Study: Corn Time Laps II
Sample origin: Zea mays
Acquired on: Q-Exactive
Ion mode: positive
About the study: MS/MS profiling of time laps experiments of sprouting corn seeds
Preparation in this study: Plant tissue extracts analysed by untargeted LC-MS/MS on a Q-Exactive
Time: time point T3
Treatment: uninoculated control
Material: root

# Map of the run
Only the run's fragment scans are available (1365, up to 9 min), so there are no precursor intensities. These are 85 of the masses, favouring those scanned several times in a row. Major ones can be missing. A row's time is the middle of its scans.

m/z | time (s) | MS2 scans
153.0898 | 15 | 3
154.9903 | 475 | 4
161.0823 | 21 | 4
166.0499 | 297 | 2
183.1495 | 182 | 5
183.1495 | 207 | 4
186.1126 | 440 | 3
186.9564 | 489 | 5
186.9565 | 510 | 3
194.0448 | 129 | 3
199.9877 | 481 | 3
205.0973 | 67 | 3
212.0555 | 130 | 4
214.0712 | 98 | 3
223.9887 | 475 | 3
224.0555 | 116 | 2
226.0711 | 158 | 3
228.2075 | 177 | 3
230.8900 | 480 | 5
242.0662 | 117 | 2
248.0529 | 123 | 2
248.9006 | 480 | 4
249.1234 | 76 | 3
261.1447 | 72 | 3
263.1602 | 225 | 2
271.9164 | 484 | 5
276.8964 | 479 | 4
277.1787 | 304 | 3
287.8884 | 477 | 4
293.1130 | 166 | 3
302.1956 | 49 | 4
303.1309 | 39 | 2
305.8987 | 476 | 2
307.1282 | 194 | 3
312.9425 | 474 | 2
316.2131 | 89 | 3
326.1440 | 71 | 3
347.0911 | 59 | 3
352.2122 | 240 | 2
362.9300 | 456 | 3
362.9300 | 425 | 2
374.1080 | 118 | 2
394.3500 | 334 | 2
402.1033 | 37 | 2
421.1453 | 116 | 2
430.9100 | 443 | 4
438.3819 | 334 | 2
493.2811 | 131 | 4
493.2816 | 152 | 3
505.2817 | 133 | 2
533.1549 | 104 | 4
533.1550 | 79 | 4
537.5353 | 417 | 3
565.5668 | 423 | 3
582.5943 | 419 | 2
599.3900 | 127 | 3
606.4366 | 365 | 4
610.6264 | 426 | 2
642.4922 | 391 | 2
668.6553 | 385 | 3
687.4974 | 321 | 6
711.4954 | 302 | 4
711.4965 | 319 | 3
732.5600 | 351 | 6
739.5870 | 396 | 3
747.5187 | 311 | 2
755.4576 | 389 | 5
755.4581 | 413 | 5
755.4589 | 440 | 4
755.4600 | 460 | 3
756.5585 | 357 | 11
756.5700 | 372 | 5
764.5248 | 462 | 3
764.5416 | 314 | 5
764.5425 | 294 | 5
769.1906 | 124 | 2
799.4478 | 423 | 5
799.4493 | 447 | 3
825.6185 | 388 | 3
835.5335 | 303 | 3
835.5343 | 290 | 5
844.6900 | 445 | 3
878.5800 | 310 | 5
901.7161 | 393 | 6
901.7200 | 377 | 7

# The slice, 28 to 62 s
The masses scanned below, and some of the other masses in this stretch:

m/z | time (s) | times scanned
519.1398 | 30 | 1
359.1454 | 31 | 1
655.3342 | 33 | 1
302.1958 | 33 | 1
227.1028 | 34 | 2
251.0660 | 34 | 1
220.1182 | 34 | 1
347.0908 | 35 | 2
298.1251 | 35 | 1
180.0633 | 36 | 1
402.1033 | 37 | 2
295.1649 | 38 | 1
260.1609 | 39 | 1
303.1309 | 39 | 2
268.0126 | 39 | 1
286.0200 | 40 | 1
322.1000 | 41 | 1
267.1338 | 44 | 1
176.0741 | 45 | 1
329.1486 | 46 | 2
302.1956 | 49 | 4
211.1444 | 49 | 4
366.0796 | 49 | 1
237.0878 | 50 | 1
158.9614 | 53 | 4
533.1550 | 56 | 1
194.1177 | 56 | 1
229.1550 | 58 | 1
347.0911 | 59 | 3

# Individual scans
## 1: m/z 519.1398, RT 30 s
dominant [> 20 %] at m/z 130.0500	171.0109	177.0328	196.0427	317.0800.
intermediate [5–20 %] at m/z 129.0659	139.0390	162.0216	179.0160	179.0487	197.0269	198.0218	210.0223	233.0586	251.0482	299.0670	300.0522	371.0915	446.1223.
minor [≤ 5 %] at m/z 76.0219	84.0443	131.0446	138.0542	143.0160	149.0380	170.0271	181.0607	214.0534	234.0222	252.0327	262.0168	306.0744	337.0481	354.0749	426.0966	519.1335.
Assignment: Ion C19H27N4O11S+, likely [M+H]+ of C19H26N4O11S; structure open. Estimated probability 0.81.
Peak assignments:
  76.0219: C2H6NS+
  84.0443: C4H6NO+
  129.0659: C5H9N2O2+
  130.0500: C5H8NO3+
  139.0390: C7H7O3+
  143.0160: C6H7O2S+
  162.0216: C5H8NO3S+
  170.0271: C7H8NO2S+
  171.0109: C7H7O3S+
  179.0160: C9H7O2S+
  196.0427: C9H10NO2S+
  197.0269: C9H9O3S+
  198.0218: C8H8NO3S+
  210.0223: C9H8NO3S+
  317.0800: C12H17N2O6S+
  337.0481: C14H13N2O6S+
  354.0749: C14H16N3O6S+
  371.0915: C15H19N2O7S+
  446.1223: C17H24N3O9S+ (C2H3NO2 lost)
  519.1335: C19H27N4O11S+ precursor

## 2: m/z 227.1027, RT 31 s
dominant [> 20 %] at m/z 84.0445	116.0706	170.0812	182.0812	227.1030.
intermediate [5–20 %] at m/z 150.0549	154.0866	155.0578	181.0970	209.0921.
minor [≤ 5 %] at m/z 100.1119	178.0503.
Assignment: Tentatively PyroGlu-Pro, O=C1CCC(C(=O)N2CCCC2C(=O)O)N1 or a related isomer (C10H14N2O4, [M+H]+). Estimated probability 0.51. Likely class: Carboxylic acids and derivatives.
Peak assignments:
  84.0445: C4H6NO+
  116.0706: C5H10NO2+
  150.0549: C8H8NO2+ (C2H7NO2 lost)
  154.0866: C8H12NO2+ (C2H3NO2 lost)
  170.0812: C8H12NO3+ (C2H3NO lost)
  181.0970: C9H13N2O2+ (CH2O2 lost)
  182.0812: C9H12NO3+ (CH3NO lost)
  209.0921: C10H13N2O3+ (H2O lost)
  227.1030: C10H15N2O4+ precursor

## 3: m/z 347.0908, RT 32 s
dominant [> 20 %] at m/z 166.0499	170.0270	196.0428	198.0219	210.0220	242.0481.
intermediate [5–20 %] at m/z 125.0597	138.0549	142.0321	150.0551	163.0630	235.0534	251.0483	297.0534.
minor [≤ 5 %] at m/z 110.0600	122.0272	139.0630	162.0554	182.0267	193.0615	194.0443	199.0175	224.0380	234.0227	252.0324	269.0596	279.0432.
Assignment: Ion C13H19N2O7S+, likely [M+H]+ of C13H18N2O7S; structure open. Estimated probability 0.86.
Peak assignments:
  110.0600: C6H8NO+
  125.0597: C7H9O2+
  138.0549: C7H8NO2+
  142.0321: C6H8NOS+
  150.0551: C8H8NO2+
  166.0499: C8H8NO3+
  170.0270: C7H8NO2S+
  182.0267: C8H8NO2S+
  194.0443: C9H8NO4+
  196.0428: C9H10NO2S+
  198.0219: C8H8NO3S+
  210.0220: C9H8NO3S+
  235.0534: C11H11N2O2S+
  242.0481: C10H12NO4S+
  251.0483: C11H11N2O3S+
  297.0534: C12H13N2O5S+

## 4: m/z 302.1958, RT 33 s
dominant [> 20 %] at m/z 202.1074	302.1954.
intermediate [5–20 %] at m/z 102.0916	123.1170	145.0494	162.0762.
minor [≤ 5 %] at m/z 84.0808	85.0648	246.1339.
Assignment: [M+H]+ of C15H27NO5, probably CC1(C)CC(O)CC(C)(C)N1CCOC(=O)CCC(=O)O. Estimated probability 0.73.
Possible structures for C15H27NO5 [M+H]+ (probability):
  0.73 CC1(C)CC(O)CC(C)(C)N1CCOC(=O)CCC(=O)O
  0.27 other
Peak assignments:
  84.0808: C5H10N+ tetrahydropyridinium (piperidine type)
  85.0648: C5H9O+
  102.0916: C5H12NO+
  123.1170: C9H15+
  145.0494: C6H9O4+
  162.0762: C6H12NO4+
  202.1074: C9H16NO4+
  302.1954: C15H28NO5+ precursor

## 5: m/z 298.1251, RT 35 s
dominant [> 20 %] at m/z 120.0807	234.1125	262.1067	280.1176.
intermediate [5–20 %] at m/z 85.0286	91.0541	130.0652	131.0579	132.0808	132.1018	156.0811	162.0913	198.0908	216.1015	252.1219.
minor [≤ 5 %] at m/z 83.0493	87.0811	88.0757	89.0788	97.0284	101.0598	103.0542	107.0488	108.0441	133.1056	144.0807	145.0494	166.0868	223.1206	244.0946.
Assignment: By mass alone: 156.0811 C11H10N+, 132.0808 C9H10N+, 130.0652 C9H8N+, 120.0807 C8H10N+, 91.0541 C7H7+, 85.0286 C4H5O2+. Often a marker: 120.0807 (phenylalanine immonium); isomers are possible. Formula: undetermined. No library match.

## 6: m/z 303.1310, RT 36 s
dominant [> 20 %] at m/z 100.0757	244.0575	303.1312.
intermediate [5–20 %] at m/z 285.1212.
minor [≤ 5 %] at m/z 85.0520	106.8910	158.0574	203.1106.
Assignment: Tentative composition C14H20N2NaO4+. This scan alone may not settle the call. Estimated probability 0.80.
Peak assignments:
  100.0757: C5H10NO+
  158.0574: C8H9NNaO+
  244.0575: C11H11NNaO4+ (C3H9N lost)
  285.1212: C14H18N2NaO3+ (H2O lost)
  303.1312: C14H20N2NaO4+ precursor

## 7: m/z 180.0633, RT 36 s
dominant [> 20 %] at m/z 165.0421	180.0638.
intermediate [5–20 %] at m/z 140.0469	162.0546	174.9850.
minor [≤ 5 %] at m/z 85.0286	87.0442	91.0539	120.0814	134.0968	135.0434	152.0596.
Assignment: Ion formula C7H11NNaO3+; adduct and structure open. This ion alone may not settle the call.

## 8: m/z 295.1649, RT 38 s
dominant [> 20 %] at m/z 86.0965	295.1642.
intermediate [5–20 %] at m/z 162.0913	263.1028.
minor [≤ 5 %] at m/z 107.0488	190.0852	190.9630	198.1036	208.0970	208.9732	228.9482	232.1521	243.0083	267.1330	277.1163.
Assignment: Tentative composition C15H23N2O4+. Estimated probability 0.64. Likely class: Carboxylic acids and derivatives.
Possible structures for C15H22N2O4 [M+H]+ (probability):
  0.15 H-Leu-Tyr-OH, CC(C)CC(N)C(=O)NC(Cc1ccc(O)cc1)C(=O)O
  0.05 Ile-Tyr, CCC(C)C(N)C(=O)NC(Cc1ccc(O)cc1)C(=O)O
  0.80 other
Peak assignments:
  86.0965: C5H12N+
  107.0488: C7H7O+
  162.0913: C10H12NO+
  190.0852: C11H12NO2+
  208.0970: C11H14NO3+ (C4H9NO lost)
  267.1330: C13H19N2O4+ (C2H4 lost)
  295.1642: C15H23N2O4+ precursor

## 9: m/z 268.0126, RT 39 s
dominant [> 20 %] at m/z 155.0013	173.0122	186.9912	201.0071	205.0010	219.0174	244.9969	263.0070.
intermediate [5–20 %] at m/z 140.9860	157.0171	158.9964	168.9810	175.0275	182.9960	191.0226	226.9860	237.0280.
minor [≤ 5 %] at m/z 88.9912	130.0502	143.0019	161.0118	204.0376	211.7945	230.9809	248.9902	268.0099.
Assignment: Reads as metal adduct ion. Estimated probability 0.83.

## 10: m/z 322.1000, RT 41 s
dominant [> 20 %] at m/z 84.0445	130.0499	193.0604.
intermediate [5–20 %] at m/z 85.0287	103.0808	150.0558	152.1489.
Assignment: By mass alone: 130.0499 C5H8NO3+, 85.0287 C4H5O2+, 84.0445 C4H6NO+. Often a marker: 84.0445 (glutamate or glutamine fragment); isomers are possible. Formula: undetermined. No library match.

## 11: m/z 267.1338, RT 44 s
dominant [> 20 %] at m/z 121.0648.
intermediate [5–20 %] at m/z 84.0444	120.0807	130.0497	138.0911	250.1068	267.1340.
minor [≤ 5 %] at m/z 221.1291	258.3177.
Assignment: [M+H]+ of C13H18N2O4, probably gamma-glutamyltyramine, NC(CCC(=O)NCCc1ccc(O)cc1)C(=O)O. Estimated probability 0.71. Likely class: Carboxylic acids and derivatives.
Possible structures for C13H18N2O4 [M+H]+ (probability):
  0.71 gamma-glutamyltyramine, NC(CCC(=O)NCCc1ccc(O)cc1)C(=O)O
  0.03 NC(=O)CCC(NCCc1ccc(O)cc1)C(=O)O
  0.26 other
Peak assignments:
  84.0444: C4H6NO+
  120.0807: C8H10N+
  121.0648: C8H9O+
  130.0497: C5H8NO3+
  138.0911: C8H12NO+
  250.1068: C13H16NO4+ (NH3 lost)
  267.1340: C13H19N2O4+ precursor

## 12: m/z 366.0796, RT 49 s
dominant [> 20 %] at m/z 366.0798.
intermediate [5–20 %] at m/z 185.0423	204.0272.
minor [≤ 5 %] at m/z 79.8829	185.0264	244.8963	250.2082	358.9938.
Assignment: Tentative composition C14H17NNaO9+. Estimated probability 0.61.
Possible structures for C14H17NO9 [M+Na]+ (probability):
  0.15 DIBOA + O-Hex, O=C1C(OC2OC(CO)C(O)C(O)C2O)Oc2ccccc2N1O
  0.85 other
Peak assignments:
  185.0423: C6H10NaO5+
  204.0272: C8H7NNaO4+
  366.0798: C14H17NNaO9+ precursor

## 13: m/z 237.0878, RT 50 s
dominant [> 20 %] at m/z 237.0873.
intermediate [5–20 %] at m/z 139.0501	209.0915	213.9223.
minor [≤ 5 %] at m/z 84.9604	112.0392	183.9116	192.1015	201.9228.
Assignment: Ion formula C11H13N2O4+; adduct and structure open. This scan alone may not settle the call.

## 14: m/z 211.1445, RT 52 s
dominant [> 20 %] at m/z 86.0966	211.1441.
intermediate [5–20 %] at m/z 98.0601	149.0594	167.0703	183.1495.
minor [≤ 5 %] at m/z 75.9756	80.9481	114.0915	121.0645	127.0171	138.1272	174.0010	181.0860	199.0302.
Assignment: Tentatively Cyclo(proline-leucine), CC(C)CC1NC(=O)C2CCCN2C1=O or a related isomer (C11H18N2O2, [M+H]+). Estimated probability 0.54. Likely class: Carboxylic acids and derivatives.
Peak assignments:
  86.0966: C5H12N+
  98.0601: C5H8NO+
  114.0915: C6H12NO+ (C5H7NO lost)
  121.0645: C8H9O+ (C3H10N2O lost)
  138.1272: C9H16N+ (C2H3NO2 lost)
  183.1495: C10H19N2O+ (CO lost)
  211.1441: C11H19N2O2+ precursor

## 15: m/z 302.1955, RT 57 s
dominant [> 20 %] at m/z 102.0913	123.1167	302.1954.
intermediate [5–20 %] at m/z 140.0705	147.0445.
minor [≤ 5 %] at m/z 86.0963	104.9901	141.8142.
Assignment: [M+H]+ of C15H27NO5; best candidate, uncertain: CC1(C)CC(OC(=O)CCC(=O)O)CC(C)(C)N1CCO. Estimated probability 0.63.
Possible structures for C15H27NO5 [M+H]+ (probability):
  0.63 CC1(C)CC(OC(=O)CCC(=O)O)CC(C)(C)N1CCO
  0.05 CC1(C)CC(O)CC(C)(C)N1CCOC(=O)CCC(=O)O
  0.04 CCON1C(C)(C)CC(OC(=O)CCC(=O)O)CC1(C)C
  0.03 CC(O)N1C(C)(C)CC(OC(=O)CCC(=O)O)CC1(C)C
  0.25 other
Peak assignments:
  86.0963: C5H12N+
  102.0913: C5H12NO+
  123.1167: C9H15+
  140.0705: C7H10NO2+
  147.0445: C9H7O2+
  302.1954: C15H28NO5+ precursor

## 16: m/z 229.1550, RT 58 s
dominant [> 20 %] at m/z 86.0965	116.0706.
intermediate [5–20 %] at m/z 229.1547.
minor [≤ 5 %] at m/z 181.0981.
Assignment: Tentatively H-Ile-Pro-OH, CCC(C)C(N)C(=O)N1CCCC1C(=O)O or a related isomer (C11H20N2O3, [M+H]+). Estimated probability 0.67. Likely class: Carboxylic acids and derivatives.
Possible structures for C11H20N2O3 [M+H]+ (probability):
  0.40 H-Ile-Pro-OH, CCC(C)C(N)C(=O)N1CCCC1C(=O)O
  0.10 Leucylproline, CC(C)CC(N)C(=O)N1CCCC1C(=O)O
  0.50 other
Peak assignments:
  86.0965: C5H12N+
  116.0706: C5H10NO2+
  229.1547: C11H21N2O3+ precursor

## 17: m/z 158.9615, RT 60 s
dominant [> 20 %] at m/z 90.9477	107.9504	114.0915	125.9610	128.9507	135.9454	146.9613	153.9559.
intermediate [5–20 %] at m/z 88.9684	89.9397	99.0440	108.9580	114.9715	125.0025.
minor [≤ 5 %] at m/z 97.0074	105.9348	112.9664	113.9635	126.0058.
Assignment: Reads as salt cluster ion. Estimated probability 0.80.

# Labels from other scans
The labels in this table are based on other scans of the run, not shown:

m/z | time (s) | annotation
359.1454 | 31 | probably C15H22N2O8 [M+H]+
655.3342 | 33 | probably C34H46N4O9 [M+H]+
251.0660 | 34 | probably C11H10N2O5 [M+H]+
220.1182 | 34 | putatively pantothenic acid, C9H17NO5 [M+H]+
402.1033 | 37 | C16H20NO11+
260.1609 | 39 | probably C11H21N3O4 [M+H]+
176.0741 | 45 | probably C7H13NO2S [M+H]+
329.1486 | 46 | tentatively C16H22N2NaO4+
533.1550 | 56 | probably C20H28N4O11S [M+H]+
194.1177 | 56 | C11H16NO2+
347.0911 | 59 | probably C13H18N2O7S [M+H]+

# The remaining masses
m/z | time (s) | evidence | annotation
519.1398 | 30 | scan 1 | probably C19H26N4O11S [M+H]+
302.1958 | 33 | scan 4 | likely CC1(C)CC(O)CC(C)(C)N1CCOC(=O)CCC(=O)O, C15H27NO5 [M+H]+, usually a lab contaminant
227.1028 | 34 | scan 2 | tentatively PyroGlu-Pro or an isomer, C10H14N2O4 [M+H]+
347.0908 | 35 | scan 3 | probably C13H18N2O7S [M+H]+
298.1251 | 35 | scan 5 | no label
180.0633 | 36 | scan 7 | probably C7H11NNaO3+
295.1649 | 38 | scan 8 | tentatively C15H23N2O4+
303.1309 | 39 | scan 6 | tentatively C14H20N2NaO4+
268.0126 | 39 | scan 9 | probably a metal adduct ion
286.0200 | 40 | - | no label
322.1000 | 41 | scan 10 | no label
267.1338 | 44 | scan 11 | likely gamma-glutamyltyramine, C13H18N2O4 [M+H]+
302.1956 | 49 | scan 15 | tentatively CC1(C)CC(OC(=O)CCC(=O)O)CC(C)(C)N1CCO, C15H27NO5 [M+H]+, usually a lab contaminant
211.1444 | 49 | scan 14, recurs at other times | tentatively Cyclo(proline-leucine) or an isomer, C11H18N2O2 [M+H]+ (perhaps background, or a peak's tail)
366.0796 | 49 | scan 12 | tentatively C14H17NNaO9+
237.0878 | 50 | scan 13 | probably C11H13N2O4+
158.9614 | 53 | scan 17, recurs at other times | probably a salt cluster ion (perhaps background, or a peak's tail)
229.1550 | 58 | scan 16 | tentatively H-Ile-Pro-OH or an isomer, C11H20N2O3 [M+H]+